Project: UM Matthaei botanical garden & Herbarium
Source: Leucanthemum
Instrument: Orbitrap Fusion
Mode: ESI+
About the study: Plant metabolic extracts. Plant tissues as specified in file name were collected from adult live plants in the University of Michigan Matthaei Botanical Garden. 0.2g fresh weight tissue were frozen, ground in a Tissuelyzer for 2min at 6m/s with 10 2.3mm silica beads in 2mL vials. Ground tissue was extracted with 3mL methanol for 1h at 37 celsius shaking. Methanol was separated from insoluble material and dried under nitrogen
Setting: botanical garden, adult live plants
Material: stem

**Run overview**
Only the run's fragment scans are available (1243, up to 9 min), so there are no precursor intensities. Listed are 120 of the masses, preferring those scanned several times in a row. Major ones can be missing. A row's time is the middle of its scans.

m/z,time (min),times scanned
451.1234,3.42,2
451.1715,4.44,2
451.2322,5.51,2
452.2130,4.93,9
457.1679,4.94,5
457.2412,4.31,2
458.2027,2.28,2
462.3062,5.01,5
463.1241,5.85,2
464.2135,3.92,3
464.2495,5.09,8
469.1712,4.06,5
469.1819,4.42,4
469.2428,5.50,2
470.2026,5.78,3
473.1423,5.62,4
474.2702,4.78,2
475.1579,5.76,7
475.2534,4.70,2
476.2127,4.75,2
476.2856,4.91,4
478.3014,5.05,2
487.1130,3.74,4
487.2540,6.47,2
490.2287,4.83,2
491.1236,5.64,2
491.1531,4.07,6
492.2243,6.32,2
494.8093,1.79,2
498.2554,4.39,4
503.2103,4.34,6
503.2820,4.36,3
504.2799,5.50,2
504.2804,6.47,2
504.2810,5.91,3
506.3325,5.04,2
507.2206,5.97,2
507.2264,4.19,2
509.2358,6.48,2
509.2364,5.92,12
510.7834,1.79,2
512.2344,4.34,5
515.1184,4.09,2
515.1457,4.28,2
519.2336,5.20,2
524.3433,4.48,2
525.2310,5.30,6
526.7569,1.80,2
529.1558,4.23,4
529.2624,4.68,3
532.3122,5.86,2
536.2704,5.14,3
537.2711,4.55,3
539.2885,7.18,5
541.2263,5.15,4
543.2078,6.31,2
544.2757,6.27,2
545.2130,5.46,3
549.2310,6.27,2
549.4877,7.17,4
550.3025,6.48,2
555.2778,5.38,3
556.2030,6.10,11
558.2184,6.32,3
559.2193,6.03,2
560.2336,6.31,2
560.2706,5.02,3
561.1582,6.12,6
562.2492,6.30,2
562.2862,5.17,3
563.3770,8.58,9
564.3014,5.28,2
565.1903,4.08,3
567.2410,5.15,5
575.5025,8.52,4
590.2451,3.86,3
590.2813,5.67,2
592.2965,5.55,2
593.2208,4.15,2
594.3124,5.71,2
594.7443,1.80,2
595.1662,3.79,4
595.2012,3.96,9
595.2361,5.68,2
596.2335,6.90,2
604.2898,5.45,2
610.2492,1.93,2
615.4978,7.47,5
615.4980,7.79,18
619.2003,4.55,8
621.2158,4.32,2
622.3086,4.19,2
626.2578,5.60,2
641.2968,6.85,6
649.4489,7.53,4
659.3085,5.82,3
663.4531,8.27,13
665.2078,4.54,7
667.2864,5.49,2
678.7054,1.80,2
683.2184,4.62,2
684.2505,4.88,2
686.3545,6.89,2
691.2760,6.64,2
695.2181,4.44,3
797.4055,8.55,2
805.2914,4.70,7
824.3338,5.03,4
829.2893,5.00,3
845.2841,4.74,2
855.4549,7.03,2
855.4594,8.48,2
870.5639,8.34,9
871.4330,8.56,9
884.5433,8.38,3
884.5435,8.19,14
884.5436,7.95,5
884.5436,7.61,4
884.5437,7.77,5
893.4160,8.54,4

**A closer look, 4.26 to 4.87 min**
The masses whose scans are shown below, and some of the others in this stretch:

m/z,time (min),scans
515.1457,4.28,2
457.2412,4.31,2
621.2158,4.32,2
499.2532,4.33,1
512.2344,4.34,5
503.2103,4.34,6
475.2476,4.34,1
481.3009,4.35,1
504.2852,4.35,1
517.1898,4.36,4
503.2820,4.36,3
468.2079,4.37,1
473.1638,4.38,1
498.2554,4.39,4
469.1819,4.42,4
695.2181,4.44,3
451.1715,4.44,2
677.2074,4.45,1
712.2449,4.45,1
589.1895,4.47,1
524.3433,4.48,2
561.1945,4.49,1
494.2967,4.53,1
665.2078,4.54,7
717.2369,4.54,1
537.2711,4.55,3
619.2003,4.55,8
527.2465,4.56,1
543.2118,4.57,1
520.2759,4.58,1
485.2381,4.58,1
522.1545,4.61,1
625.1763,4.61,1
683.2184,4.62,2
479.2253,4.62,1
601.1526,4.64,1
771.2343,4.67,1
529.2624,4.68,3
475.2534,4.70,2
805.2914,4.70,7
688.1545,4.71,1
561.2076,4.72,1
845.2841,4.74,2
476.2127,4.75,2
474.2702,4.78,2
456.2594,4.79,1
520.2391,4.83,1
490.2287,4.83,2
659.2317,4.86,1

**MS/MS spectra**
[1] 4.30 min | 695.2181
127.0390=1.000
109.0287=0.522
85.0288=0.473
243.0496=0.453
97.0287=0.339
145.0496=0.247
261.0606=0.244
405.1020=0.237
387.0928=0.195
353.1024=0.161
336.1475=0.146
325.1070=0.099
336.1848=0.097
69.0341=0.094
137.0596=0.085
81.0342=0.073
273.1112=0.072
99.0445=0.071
The ion is C32H39O17+. (p = 0.98).
Annotated peaks: m/z 69.0341 C4H5O+; m/z 81.0342 C5H5O+; m/z 85.0288 C4H5O2+; m/z 97.0287 C5H5O2+; m/z 99.0445 C5H7O2+; m/z 109.0287 C6H5O2+; m/z 127.0390 C6H7O3+; m/z 137.0596 C8H9O2+; m/z 145.0496 C6H9O4+; m/z 243.0496 C10H11O7+; m/z 261.0606 C10H13O8+; m/z 273.1112 C16H17O4+; m/z 325.1070 C19H17O5+; m/z 353.1024 C20H17O6+; m/z 387.0928 C16H19O11+; m/z 405.1020 C16H21O12+

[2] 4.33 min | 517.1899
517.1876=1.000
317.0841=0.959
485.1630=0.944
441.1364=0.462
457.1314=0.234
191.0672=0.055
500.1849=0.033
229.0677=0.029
Likely formula C21H34O13 ([M+Na]+, ion C21H34NaO13+). This scan alone may not settle the call. (p = 0.89).
Annotated peaks: m/z 191.0672 C9H12NaO3+; m/z 317.0841 C11H18NaO9+; m/z 441.1364 C18H26NaO11+; m/z 457.1314 C18H26NaO12+; m/z 485.1630 C20H30NaO12+; m/z 517.1876 C21H34NaO13+ precursor

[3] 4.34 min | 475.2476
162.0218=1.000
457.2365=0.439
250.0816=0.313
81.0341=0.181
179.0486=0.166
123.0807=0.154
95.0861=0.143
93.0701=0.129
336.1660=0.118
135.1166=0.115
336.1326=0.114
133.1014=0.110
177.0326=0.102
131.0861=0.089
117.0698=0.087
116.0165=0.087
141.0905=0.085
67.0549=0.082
Best ion formula, uncertain: C22H39N2O7S+. (p = 0.79).
Annotated peaks: m/z 67.0549 C5H7+; m/z 81.0341 C5H5O+; m/z 93.0701 C7H9+; m/z 95.0861 C7H11+; m/z 116.0165 C4H6NOS+; m/z 117.0698 C9H9+; m/z 123.0807 C8H11O+; m/z 131.0861 C10H11+; m/z 133.1014 C10H13+; m/z 135.1166 C10H15+; m/z 141.0905 C8H13O2+; m/z 162.0218 C5H8NO3S+; m/z 177.0326 C5H9N2O3S+; m/z 250.0816 C17H14S+•; m/z 457.2365 C22H37N2O6S+

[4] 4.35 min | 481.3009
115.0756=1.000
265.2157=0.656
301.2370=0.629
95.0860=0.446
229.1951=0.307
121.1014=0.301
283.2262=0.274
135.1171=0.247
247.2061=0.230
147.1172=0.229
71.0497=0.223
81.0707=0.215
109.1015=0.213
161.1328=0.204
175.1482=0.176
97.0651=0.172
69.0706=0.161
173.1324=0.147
Best ion formula, uncertain: C23H45O10+. This ion alone may not settle the call. (p = 0.88).
Annotated peaks: m/z 69.0706 C5H9+; m/z 71.0497 C4H7O+; m/z 81.0707 C6H9+; m/z 95.0860 C7H11+; m/z 97.0651 C6H9O+; m/z 109.1015 C8H13+; m/z 115.0756 C6H11O2+; m/z 121.1014 C9H13+; m/z 135.1171 C10H15+; m/z 147.1172 C11H15+; m/z 161.1328 C12H17+; m/z 173.1324 C13H17+; m/z 175.1482 C13H19+; m/z 229.1951 C17H25+; m/z 247.2061 C17H27O+; m/z 283.2262 C17H31O3+; m/z 301.2370 C17H33O4+

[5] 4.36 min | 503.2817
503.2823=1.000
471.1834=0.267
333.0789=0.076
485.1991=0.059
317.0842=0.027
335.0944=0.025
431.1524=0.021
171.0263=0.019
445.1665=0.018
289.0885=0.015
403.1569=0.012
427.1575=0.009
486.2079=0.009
Best ion formula, uncertain: C23H44NaO10+. This ion alone may not settle the call.

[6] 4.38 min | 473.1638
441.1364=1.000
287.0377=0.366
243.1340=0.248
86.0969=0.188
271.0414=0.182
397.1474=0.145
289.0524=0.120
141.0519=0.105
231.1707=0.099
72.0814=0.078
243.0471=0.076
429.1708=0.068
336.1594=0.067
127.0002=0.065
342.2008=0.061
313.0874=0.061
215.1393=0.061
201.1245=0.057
Neutral losses: CH4O to 441.1364. Fragments with one fitting formula: 86.0969 C5H12N+, 72.0814 C4H10N+. Commonly read as 86.0969 (leucine or isoleucine immonium), though other structures fit. Formula: undetermined. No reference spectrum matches.

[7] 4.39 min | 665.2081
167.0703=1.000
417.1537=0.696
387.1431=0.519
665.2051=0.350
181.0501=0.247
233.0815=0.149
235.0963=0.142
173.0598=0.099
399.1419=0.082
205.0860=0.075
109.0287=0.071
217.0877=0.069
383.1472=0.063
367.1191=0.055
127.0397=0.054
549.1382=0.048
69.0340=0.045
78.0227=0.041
Likely formula C31H36O16 ([M+H]+, ion C31H37O16+). (p = 0.71). Class: Lignan glycosides.
Annotated peaks: m/z 69.0340 C4H5O+; m/z 109.0287 C6H5O2+; m/z 127.0397 C6H7O3+; m/z 167.0703 C9H11O3+; m/z 173.0598 C11H9O2+; m/z 181.0501 C9H9O4+; m/z 205.0860 C12H13O3+; m/z 233.0815 C13H13O4+; m/z 235.0963 C13H15O4+; m/z 367.1191 C21H19O6+; m/z 387.1431 C21H23O7+; m/z 417.1537 C22H25O8+; m/z 549.1382 C29H25O11+; m/z 665.2051 C31H37O16+ precursor

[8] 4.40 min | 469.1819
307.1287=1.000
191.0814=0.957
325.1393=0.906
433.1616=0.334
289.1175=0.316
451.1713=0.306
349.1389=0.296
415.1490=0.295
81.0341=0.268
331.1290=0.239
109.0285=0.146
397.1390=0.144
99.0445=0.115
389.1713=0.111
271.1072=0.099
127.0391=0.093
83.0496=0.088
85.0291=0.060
Best ion formula, uncertain: C21H29N2O10+. (p = 0.85).
Annotated peaks: m/z 81.0341 C5H5O+; m/z 83.0496 C5H7O+; m/z 85.0291 C4H5O2+; m/z 99.0445 C5H7O2+; m/z 109.0285 C6H5O2+; m/z 127.0391 C6H7O3+; m/z 191.0814 C10H11N2O2+; m/z 271.1072 C15H15N2O3+; m/z 289.1175 C15H17N2O4+; m/z 307.1287 C15H19N2O5+; m/z 325.1393 C15H21N2O6+; m/z 331.1290 C17H19N2O5+; m/z 349.1389 C17H21N2O6+; m/z 389.1713 C20H25N2O6+; m/z 397.1390 C21H21N2O6+; m/z 415.1490 C21H23N2O7+; m/z 433.1616 C21H25N2O8+; m/z 451.1713 C21H27N2O9+

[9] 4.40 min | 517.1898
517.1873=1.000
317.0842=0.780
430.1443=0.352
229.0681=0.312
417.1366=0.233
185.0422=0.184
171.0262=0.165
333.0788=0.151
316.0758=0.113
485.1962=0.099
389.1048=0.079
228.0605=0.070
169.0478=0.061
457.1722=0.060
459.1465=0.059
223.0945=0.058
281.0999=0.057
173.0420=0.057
Likely formula C21H34O13 ([M+Na]+, ion C21H34NaO13+). (p = 0.97).
Annotated peaks: m/z 169.0478 C6H10NaO4+; m/z 171.0262 C5H8NaO5+; m/z 173.0420 C5H10NaO5+; m/z 185.0422 C6H10NaO5+; m/z 223.0945 C10H16NaO4+; m/z 229.0681 C8H14NaO6+; m/z 281.0999 C12H18NaO6+; m/z 317.0842 C11H18NaO9+; m/z 333.0788 C11H18NaO10+; m/z 389.1048 C14H22NaO11+; m/z 417.1366 C16H26NaO11+; m/z 430.1443 C17H27NaO11+•; m/z 457.1722 C21H29O11+; m/z 459.1465 C18H28NaO12+; m/z 517.1873 C21H34NaO13+ precursor

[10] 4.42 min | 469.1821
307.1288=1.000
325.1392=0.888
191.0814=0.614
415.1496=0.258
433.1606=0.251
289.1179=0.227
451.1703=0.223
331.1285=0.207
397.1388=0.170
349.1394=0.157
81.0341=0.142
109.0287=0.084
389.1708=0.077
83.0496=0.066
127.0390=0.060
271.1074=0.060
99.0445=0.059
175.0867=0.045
Best ion formula, uncertain: C21H29N2O10+. (p = 0.85).
Annotated peaks: m/z 81.0341 C5H5O+; m/z 83.0496 C5H7O+; m/z 99.0445 C5H7O2+; m/z 109.0287 C6H5O2+; m/z 127.0390 C6H7O3+; m/z 175.0867 C10H11N2O+; m/z 191.0814 C10H11N2O2+; m/z 271.1074 C15H15N2O3+; m/z 289.1179 C15H17N2O4+; m/z 307.1288 C15H19N2O5+; m/z 325.1392 C15H21N2O6+; m/z 331.1285 C17H19N2O5+; m/z 349.1394 C17H21N2O6+; m/z 389.1708 C20H25N2O6+; m/z 397.1388 C21H21N2O6+; m/z 415.1496 C21H23N2O7+; m/z 433.1606 C21H25N2O8+; m/z 451.1703 C21H27N2O9+

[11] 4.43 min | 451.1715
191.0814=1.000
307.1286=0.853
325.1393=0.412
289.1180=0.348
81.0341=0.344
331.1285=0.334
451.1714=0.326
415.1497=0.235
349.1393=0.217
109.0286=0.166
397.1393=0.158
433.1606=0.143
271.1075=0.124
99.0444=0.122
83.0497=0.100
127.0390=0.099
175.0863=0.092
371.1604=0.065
Neutral losses: H2O to 433.1606, 2 H2O to 415.1497, 3 H2O to 397.1393, C6H10O5 to 289.1180. Ranked ion formulas (unconfirmed): C21H27N2O9+ 0.70. Top candidate: [M+H]+ of C21H26N2O9. Under C21H27N2O9+: fragments: 433.1606 C21H25N2O8+, 415.1497 C21H23N2O7+, 397.1393 C21H21N2O6+, 371.1604 C20H23N2O5+, 349.1393 C17H21N2O6+, 331.1285 C17H19N2O5+, 325.1393 C15H21N2O6+, 307.1286 C15H19N2O5+, 289.1180 C15H17N2O4+, 271.1075 C15H15N2O3+, 191.0814 C10H11N2O2+, 175.0863 C10H11N2O+, 127.0390 C6H7O3+, 109.0286 C6H5O2+, 99.0444 C5H7O2+, 83.0497 C5H7O+, 81.0341 C5H5O+. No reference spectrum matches.

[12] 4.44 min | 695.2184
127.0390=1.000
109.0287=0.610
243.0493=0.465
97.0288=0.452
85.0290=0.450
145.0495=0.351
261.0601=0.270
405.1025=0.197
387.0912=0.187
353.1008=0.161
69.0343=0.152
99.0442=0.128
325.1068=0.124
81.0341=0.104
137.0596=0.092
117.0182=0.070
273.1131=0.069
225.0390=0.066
The ion is C32H39O17+. (p = 0.98).
Annotated peaks: m/z 69.0343 C4H5O+; m/z 81.0341 C5H5O+; m/z 85.0290 C4H5O2+; m/z 97.0288 C5H5O2+; m/z 99.0442 C5H7O2+; m/z 109.0287 C6H5O2+; m/z 117.0182 C4H5O4+; m/z 127.0390 C6H7O3+; m/z 137.0596 C8H9O2+; m/z 145.0495 C6H9O4+; m/z 225.0390 C10H9O6+; m/z 243.0493 C10H11O7+; m/z 261.0601 C10H13O8+; m/z 273.1131 C16H17O4+; m/z 325.1068 C19H17O5+; m/z 353.1008 C20H17O6+; m/z 387.0912 C16H19O11+; m/z 405.1025 C16H21O12+

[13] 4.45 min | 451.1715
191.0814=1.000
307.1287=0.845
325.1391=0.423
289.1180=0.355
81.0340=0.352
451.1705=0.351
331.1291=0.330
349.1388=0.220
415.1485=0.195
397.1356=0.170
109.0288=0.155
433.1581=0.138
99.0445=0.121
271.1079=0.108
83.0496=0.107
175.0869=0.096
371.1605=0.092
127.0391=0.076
Best ion formula, uncertain: C21H27N2O9+. This ion alone may not settle the call. (p = 0.83).
Annotated peaks: m/z 81.0340 C5H5O+; m/z 83.0496 C5H7O+; m/z 99.0445 C5H7O2+; m/z 109.0288 C6H5O2+; m/z 127.0391 C6H7O3+; m/z 175.0869 C10H11N2O+; m/z 191.0814 C10H11N2O2+; m/z 271.1079 C15H15N2O3+; m/z 289.1180 C15H17N2O4+; m/z 307.1287 C15H19N2O5+; m/z 325.1391 C15H21N2O6+; m/z 331.1291 C17H19N2O5+; m/z 349.1388 C17H21N2O6+; m/z 371.1605 C20H23N2O5+; m/z 397.1356 C18H23NO9+•; m/z 415.1485 C21H23N2O7+; m/z 451.1705 C21H27N2O9+ precursor

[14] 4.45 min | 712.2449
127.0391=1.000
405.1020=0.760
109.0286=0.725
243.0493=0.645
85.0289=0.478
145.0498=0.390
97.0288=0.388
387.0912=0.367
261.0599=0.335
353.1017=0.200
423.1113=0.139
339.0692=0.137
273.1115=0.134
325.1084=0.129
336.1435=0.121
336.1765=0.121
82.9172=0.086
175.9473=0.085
Likely formula C32H38O17 ([M+NH4]+, ion C32H42NO17+). (p = 0.95).
Annotated peaks: m/z 85.0289 C4H5O2+; m/z 97.0288 C5H5O2+; m/z 109.0286 C6H5O2+; m/z 127.0391 C6H7O3+; m/z 145.0498 C6H9O4+; m/z 243.0493 C10H11O7+; m/z 261.0599 C10H13O8+; m/z 273.1115 C16H17O4+; m/z 325.1084 C19H17O5+; m/z 336.1435 C17H22NO6+; m/z 336.1765 C25H22N+; m/z 353.1017 C20H17O6+; m/z 387.0912 C16H19O11+; m/z 405.1020 C16H21O12+

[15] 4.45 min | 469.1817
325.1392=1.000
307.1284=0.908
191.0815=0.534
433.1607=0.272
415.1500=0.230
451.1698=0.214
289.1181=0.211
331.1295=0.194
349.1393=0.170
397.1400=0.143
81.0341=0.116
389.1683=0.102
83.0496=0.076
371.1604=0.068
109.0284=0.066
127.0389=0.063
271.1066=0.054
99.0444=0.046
Best ion formula, uncertain: C21H29N2O10+. (p = 0.85).
Annotated peaks: m/z 81.0341 C5H5O+; m/z 83.0496 C5H7O+; m/z 99.0444 C5H7O2+; m/z 109.0284 C6H5O2+; m/z 127.0389 C6H7O3+; m/z 191.0815 C10H11N2O2+; m/z 271.1066 C15H15N2O3+; m/z 289.1181 C15H17N2O4+; m/z 307.1284 C15H19N2O5+; m/z 325.1392 C15H21N2O6+; m/z 331.1295 C17H19N2O5+; m/z 349.1393 C17H21N2O6+; m/z 371.1604 C20H23N2O5+; m/z 389.1683 C17H27NO9+•; m/z 397.1400 C21H21N2O6+; m/z 415.1500 C21H23N2O7+; m/z 433.1607 C21H25N2O8+; m/z 451.1698 C21H27N2O9+

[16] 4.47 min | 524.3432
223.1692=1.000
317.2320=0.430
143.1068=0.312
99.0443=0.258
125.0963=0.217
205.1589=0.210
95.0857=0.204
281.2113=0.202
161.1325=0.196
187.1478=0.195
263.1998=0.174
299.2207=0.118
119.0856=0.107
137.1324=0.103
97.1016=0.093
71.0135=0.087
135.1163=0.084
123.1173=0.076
Ranked ion formulas (unconfirmed): C25H50NO10+ 0.75. Top candidate: [M+NH4]+ of C25H46O10. Under C25H50NO10+: assigned product ions: 317.2320 C17H33O5+, 299.2207 C17H31O4+, 281.2113 C17H29O3+, 263.1998 C17H27O2+, 223.1692 C14H23O2+, 205.1589 C14H21O+, 187.1478 C14H19+, 161.1325 C12H17+, 143.1068 C8H15O2+, 137.1324 C10H17+, 135.1163 C10H15+, 125.0963 C8H13O+, 123.1173 C9H15+, 119.0856 C9H11+, 99.0443 C5H7O2+, 97.1016 C7H13+, 95.0857 C7H11+, 71.0135 C3H3O2+. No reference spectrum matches.

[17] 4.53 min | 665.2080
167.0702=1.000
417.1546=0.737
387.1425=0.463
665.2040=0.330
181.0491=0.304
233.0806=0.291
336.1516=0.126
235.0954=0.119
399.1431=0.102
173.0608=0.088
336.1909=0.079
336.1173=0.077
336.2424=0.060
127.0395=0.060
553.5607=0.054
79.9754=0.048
Likely formula C31H36O16 ([M+H]+, ion C31H37O16+). (p = 0.70). Class: Lignan glycosides.
Annotated peaks: m/z 127.0395 C6H7O3+; m/z 167.0702 C9H11O3+; m/z 173.0608 C11H9O2+; m/z 181.0491 C9H9O4+; m/z 233.0806 C13H13O4+; m/z 336.1516 C25H20O+•; m/z 387.1425 C21H23O7+; m/z 399.1431 C22H23O7+; m/z 417.1546 C22H25O8+; m/z 665.2040 C31H37O16+ precursor

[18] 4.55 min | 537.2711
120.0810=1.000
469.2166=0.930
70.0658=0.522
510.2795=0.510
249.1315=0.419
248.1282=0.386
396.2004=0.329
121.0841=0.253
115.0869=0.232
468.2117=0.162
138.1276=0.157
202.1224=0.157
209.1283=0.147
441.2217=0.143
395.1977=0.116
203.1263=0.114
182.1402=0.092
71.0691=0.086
Best ion formula, uncertain: C29H37N4O6+. (p = 0.58).
Annotated peaks: m/z 70.0658 C4H8N+; m/z 115.0869 C5H11N2O+; m/z 120.0810 C8H10N+; m/z 138.1276 C9H16N+; m/z 202.1224 C13H16NO+; m/z 209.1283 C11H17N2O2+; m/z 248.1282 C14H18NO3+; m/z 395.1977 C23H27N2O4+; m/z 396.2004 C18H28N4O6+•; m/z 468.2117 C25H30N3O6+

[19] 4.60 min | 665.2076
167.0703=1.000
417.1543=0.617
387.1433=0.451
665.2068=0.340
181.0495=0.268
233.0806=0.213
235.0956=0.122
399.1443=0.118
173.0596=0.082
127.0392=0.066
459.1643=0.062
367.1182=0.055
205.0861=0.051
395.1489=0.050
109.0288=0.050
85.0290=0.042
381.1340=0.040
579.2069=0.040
Likely formula C31H36O16 ([M+H]+, ion C31H37O16+). (p = 0.71). Class: Lignan glycosides.
Annotated peaks: m/z 85.0290 C4H5O2+; m/z 109.0288 C6H5O2+; m/z 127.0392 C6H7O3+; m/z 167.0703 C9H11O3+; m/z 173.0596 C11H9O2+; m/z 181.0495 C9H9O4+; m/z 205.0861 C12H13O3+; m/z 233.0806 C13H13O4+; m/z 235.0956 C13H15O4+; m/z 367.1182 C21H19O6+; m/z 381.1340 C22H21O6+; m/z 387.1433 C21H23O7+; m/z 395.1489 C23H23O6+; m/z 399.1443 C22H23O7+; m/z 417.1543 C22H25O8+; m/z 459.1643 C24H27O9+; m/z 579.2069 C28H35O13+; m/z 665.2068 C31H37O16+ precursor

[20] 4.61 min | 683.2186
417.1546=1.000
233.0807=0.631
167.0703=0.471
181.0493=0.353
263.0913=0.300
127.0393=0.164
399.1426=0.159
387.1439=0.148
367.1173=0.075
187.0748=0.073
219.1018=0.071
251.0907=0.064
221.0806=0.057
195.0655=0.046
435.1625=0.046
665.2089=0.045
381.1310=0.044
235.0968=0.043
Likely formula C31H38O17 ([M+H]+, ion C31H39O17+). (p = 0.99). Class: Lignan glycosides.
Annotated peaks: m/z 127.0393 C6H7O3+; m/z 167.0703 C9H11O3+; m/z 181.0493 C9H9O4+; m/z 187.0748 C12H11O2+; m/z 195.0655 C10H11O4+; m/z 219.1018 C13H15O3+; m/z 221.0806 C12H13O4+; m/z 233.0807 C13H13O4+; m/z 235.0968 C13H15O4+; m/z 251.0907 C13H15O5+; m/z 263.0913 C14H15O5+; m/z 367.1173 C21H19O6+; m/z 387.1439 C21H23O7+; m/z 399.1426 C22H23O7+; m/z 417.1546 C22H25O8+; m/z 665.2089 C31H37O16+

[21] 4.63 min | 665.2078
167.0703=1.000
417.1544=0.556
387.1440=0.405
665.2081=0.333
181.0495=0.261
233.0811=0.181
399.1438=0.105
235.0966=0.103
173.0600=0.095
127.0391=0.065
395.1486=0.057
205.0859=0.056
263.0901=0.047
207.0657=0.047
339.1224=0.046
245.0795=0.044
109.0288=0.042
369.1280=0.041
Elutes with scan 20, and the two masses fit one molecule, C31H38O17, as [M+H]+ there and [M+H-H2O]+ here. The ion is then C31H37O16+.
Annotated peaks: m/z 109.0288 C6H5O2+; m/z 127.0391 C6H7O3+; m/z 167.0703 C9H11O3+; m/z 173.0600 C11H9O2+; m/z 181.0495 C9H9O4+; m/z 205.0859 C12H13O3+; m/z 207.0657 C11H11O4+; m/z 233.0811 C13H13O4+; m/z 235.0966 C13H15O4+; m/z 339.1224 C20H19O5+; m/z 387.1440 C21H23O7+; m/z 395.1486 C23H23O6+; m/z 399.1438 C22H23O7+; m/z 417.1544 C22H25O8+; m/z 665.2081 C31H37O16+ precursor

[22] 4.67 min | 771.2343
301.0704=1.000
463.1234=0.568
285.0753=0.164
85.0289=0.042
Likely formula C34H42O20 ([M+H]+, ion C34H43O20+). (p = 0.94). Class: Flavonoids.
Annotated peaks: m/z 85.0289 C4H5O2+; m/z 285.0753 C16H13O5+; m/z 301.0704 C16H13O6+; m/z 463.1234 C22H23O11+

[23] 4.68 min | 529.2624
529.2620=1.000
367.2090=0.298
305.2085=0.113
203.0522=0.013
Likely formula C24H42O11 ([M+Na]+, ion C24H42NaO11+). (p = 0.98).
Annotated peaks: m/z 203.0522 C6H12NaO6+; m/z 305.2085 C17H30NaO3+; m/z 367.2090 C18H32NaO6+; m/z 529.2620 C24H42NaO11+ precursor

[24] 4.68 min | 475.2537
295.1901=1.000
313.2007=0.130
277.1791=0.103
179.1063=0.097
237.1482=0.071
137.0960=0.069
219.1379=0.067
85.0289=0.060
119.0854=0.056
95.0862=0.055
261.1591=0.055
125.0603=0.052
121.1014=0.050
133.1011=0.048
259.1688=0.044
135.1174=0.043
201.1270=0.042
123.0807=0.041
Likely formula C23H38O10 ([M+H]+, ion C23H39O10+). (p = 0.73).
Annotated peaks: m/z 85.0289 C4H5O2+; m/z 95.0862 C7H11+; m/z 119.0854 C9H11+; m/z 121.1014 C9H13+; m/z 123.0807 C8H11O+; m/z 125.0603 C7H9O2+; m/z 133.1011 C10H13+; m/z 135.1174 C10H15+; m/z 137.0960 C9H13O+; m/z 179.1063 C11H15O2+; m/z 201.1270 C14H17O+; m/z 219.1379 C14H19O2+; m/z 237.1482 C14H21O3+; m/z 259.1688 C17H23O2+; m/z 277.1791 C17H25O3+; m/z 295.1901 C17H27O4+; m/z 313.2007 C17H29O5+

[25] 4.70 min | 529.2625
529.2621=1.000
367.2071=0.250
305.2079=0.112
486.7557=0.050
The ion is C24H42NaO11+. This scan alone may not settle the call.

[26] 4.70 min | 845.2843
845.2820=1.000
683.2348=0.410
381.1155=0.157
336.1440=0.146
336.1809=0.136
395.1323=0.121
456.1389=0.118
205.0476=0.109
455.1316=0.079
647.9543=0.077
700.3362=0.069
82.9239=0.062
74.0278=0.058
Best ion formula, uncertain: C39H50NaO19+. (p = 0.64).
Annotated peaks: m/z 205.0476 C9H10NaO4+; m/z 381.1155 C16H22NaO9+; m/z 455.1316 C22H24NaO9+; m/z 456.1389 C22H25NaO9+•; m/z 845.2820 C39H50NaO19+ precursor

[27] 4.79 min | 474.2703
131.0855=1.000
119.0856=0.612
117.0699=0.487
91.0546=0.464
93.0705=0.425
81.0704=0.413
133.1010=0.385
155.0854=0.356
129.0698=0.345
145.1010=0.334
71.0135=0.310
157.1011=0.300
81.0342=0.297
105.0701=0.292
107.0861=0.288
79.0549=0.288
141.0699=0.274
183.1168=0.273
Best ion formula, uncertain: C23H40NO9+. This scan alone may not settle the call. (p = 0.83).
Annotated peaks: m/z 71.0135 C3H3O2+; m/z 79.0549 C6H7+; m/z 81.0342 C5H5O+; m/z 81.0704 C6H9+; m/z 91.0546 C7H7+; m/z 93.0705 C7H9+; m/z 105.0701 C8H9+; m/z 107.0861 C8H11+; m/z 117.0699 C9H9+; m/z 119.0856 C9H11+; m/z 129.0698 C10H9+; m/z 131.0855 C10H11+; m/z 133.1010 C10H13+; m/z 141.0699 C11H9+; m/z 145.1010 C11H13+; m/z 155.0854 C12H11+; m/z 157.1011 C12H13+; m/z 183.1168 C14H15+

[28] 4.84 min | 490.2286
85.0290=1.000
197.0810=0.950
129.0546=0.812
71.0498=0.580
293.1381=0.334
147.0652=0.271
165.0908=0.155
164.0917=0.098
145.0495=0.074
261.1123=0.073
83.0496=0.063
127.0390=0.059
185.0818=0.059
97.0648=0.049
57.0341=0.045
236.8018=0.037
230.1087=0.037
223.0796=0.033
Tentatively Eugenol rutinoside, C=CCc1ccc(OC2OC(COC3OC(C)C(O)C(O)C3O)C(O)C(O)C2O)c(OC)c1 or a related isomer (C22H32O11, [M+NH4]+). (p = 0.52).
Annotated peaks: m/z 57.0341 C3H5O+; m/z 71.0498 C4H7O+; m/z 83.0496 C5H7O+; m/z 85.0290 C4H5O2+; m/z 97.0648 C6H9O+; m/z 127.0390 C6H7O3+; m/z 129.0546 C6H9O3+; m/z 145.0495 C6H9O4+; m/z 147.0652 C6H11O4+; m/z 164.0917 C6H14NO4+; m/z 165.0908 C10H13O2+; m/z 185.0818 C9H13O4+; m/z 197.0810 C10H13O4+; m/z 261.1123 C15H17O4+; m/z 293.1381 C16H21O5+
Structure candidates for C22H32O11 [M+NH4]+, most likely first: Eugenol rutinoside, C=CCc1ccc(OC2OC(COC3OC(C)C(O)C(O)C3O)C(O)C(O)C2O)c(OC)c1 0.35; none of these 0.65

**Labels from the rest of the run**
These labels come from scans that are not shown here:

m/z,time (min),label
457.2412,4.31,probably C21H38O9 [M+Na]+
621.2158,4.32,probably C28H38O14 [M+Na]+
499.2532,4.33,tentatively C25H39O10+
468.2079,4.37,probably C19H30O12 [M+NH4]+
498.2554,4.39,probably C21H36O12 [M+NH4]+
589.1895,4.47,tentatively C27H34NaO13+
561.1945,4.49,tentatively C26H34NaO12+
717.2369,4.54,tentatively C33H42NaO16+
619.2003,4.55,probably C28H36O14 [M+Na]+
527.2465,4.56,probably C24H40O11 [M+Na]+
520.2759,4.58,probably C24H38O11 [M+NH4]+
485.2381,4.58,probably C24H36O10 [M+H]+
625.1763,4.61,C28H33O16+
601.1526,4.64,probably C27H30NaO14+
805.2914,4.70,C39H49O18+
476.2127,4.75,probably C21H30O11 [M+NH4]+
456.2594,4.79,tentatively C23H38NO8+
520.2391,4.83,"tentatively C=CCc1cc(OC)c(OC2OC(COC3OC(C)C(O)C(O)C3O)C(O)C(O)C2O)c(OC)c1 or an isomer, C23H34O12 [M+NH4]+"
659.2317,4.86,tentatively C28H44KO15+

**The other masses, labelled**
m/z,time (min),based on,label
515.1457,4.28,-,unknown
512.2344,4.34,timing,probably [M+NH4]+ of the molecule that gives 517.1898 (C21H34O13)
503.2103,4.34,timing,probably [M+Na]+ of the molecule that gives 498.2554 (C21H36O12)
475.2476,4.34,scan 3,tentatively C22H39N2O7S+
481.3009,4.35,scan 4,tentatively C23H45O10+
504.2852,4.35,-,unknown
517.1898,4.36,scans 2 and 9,probably C21H34O13 [M+Na]+
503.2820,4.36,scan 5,tentatively C23H44NaO10+
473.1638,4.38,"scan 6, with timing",probably [M+Na]+ of the molecule that gives 468.2079 (C19H30O12)
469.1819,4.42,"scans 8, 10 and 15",tentatively C21H29N2O10+
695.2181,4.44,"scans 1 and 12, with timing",probably [M+H]+ of the molecule that gives 712.2449 (C32H38O17)
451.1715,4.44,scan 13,tentatively C21H27N2O9+
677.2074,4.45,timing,probably [M+H-H2O]+ of the molecule that gives 712.2449 (C32H38O17)
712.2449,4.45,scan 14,probably C32H38O17 [M+NH4]+
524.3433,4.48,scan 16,unknown
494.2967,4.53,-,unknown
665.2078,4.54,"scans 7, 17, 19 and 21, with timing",probably [M+H-H2O]+ of the molecule that gives 683.2184 (C31H38O17)
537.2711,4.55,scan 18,tentatively C29H37N4O6+
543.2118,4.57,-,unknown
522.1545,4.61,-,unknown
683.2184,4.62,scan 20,probably C31H38O17 [M+H]+
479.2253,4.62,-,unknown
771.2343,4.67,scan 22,probably C34H42O20 [M+H]+
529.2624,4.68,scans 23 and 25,probably C24H42O11 [M+Na]+
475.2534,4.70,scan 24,probably C23H38O10 [M+H]+
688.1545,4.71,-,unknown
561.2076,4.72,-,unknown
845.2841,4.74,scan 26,tentatively C39H50NaO19+
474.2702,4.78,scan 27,tentatively C23H40NO9+
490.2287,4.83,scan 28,"tentatively Eugenol rutinoside or an isomer, C22H32O11 [M+NH4]+"

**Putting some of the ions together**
- At 4.36 min, 2 masses probably come from one molecule, C21H34O13: 517.1898 [M+Na]+ and 512.2344 [M+NH4]+.
- At 4.37 min, 2 masses probably come from one molecule, C19H30O12: 468.2079 [M+NH4]+ and 473.1638 [M+Na]+.
- At 4.39 min, 2 masses probably come from one molecule, C21H36O12: 498.2554 [M+NH4]+ and 503.2103 [M+Na]+.
- At 4.45 min, 3 masses probably come from one molecule, C32H38O17: 712.2449 [M+NH4]+, 695.2181 [M+H]+ and 677.2074 [M+H-H2O]+.
- At 4.62 min, 2 masses probably come from one molecule, C31H38O17: 683.2184 [M+H]+ and 665.2078 [M+H-H2O]+.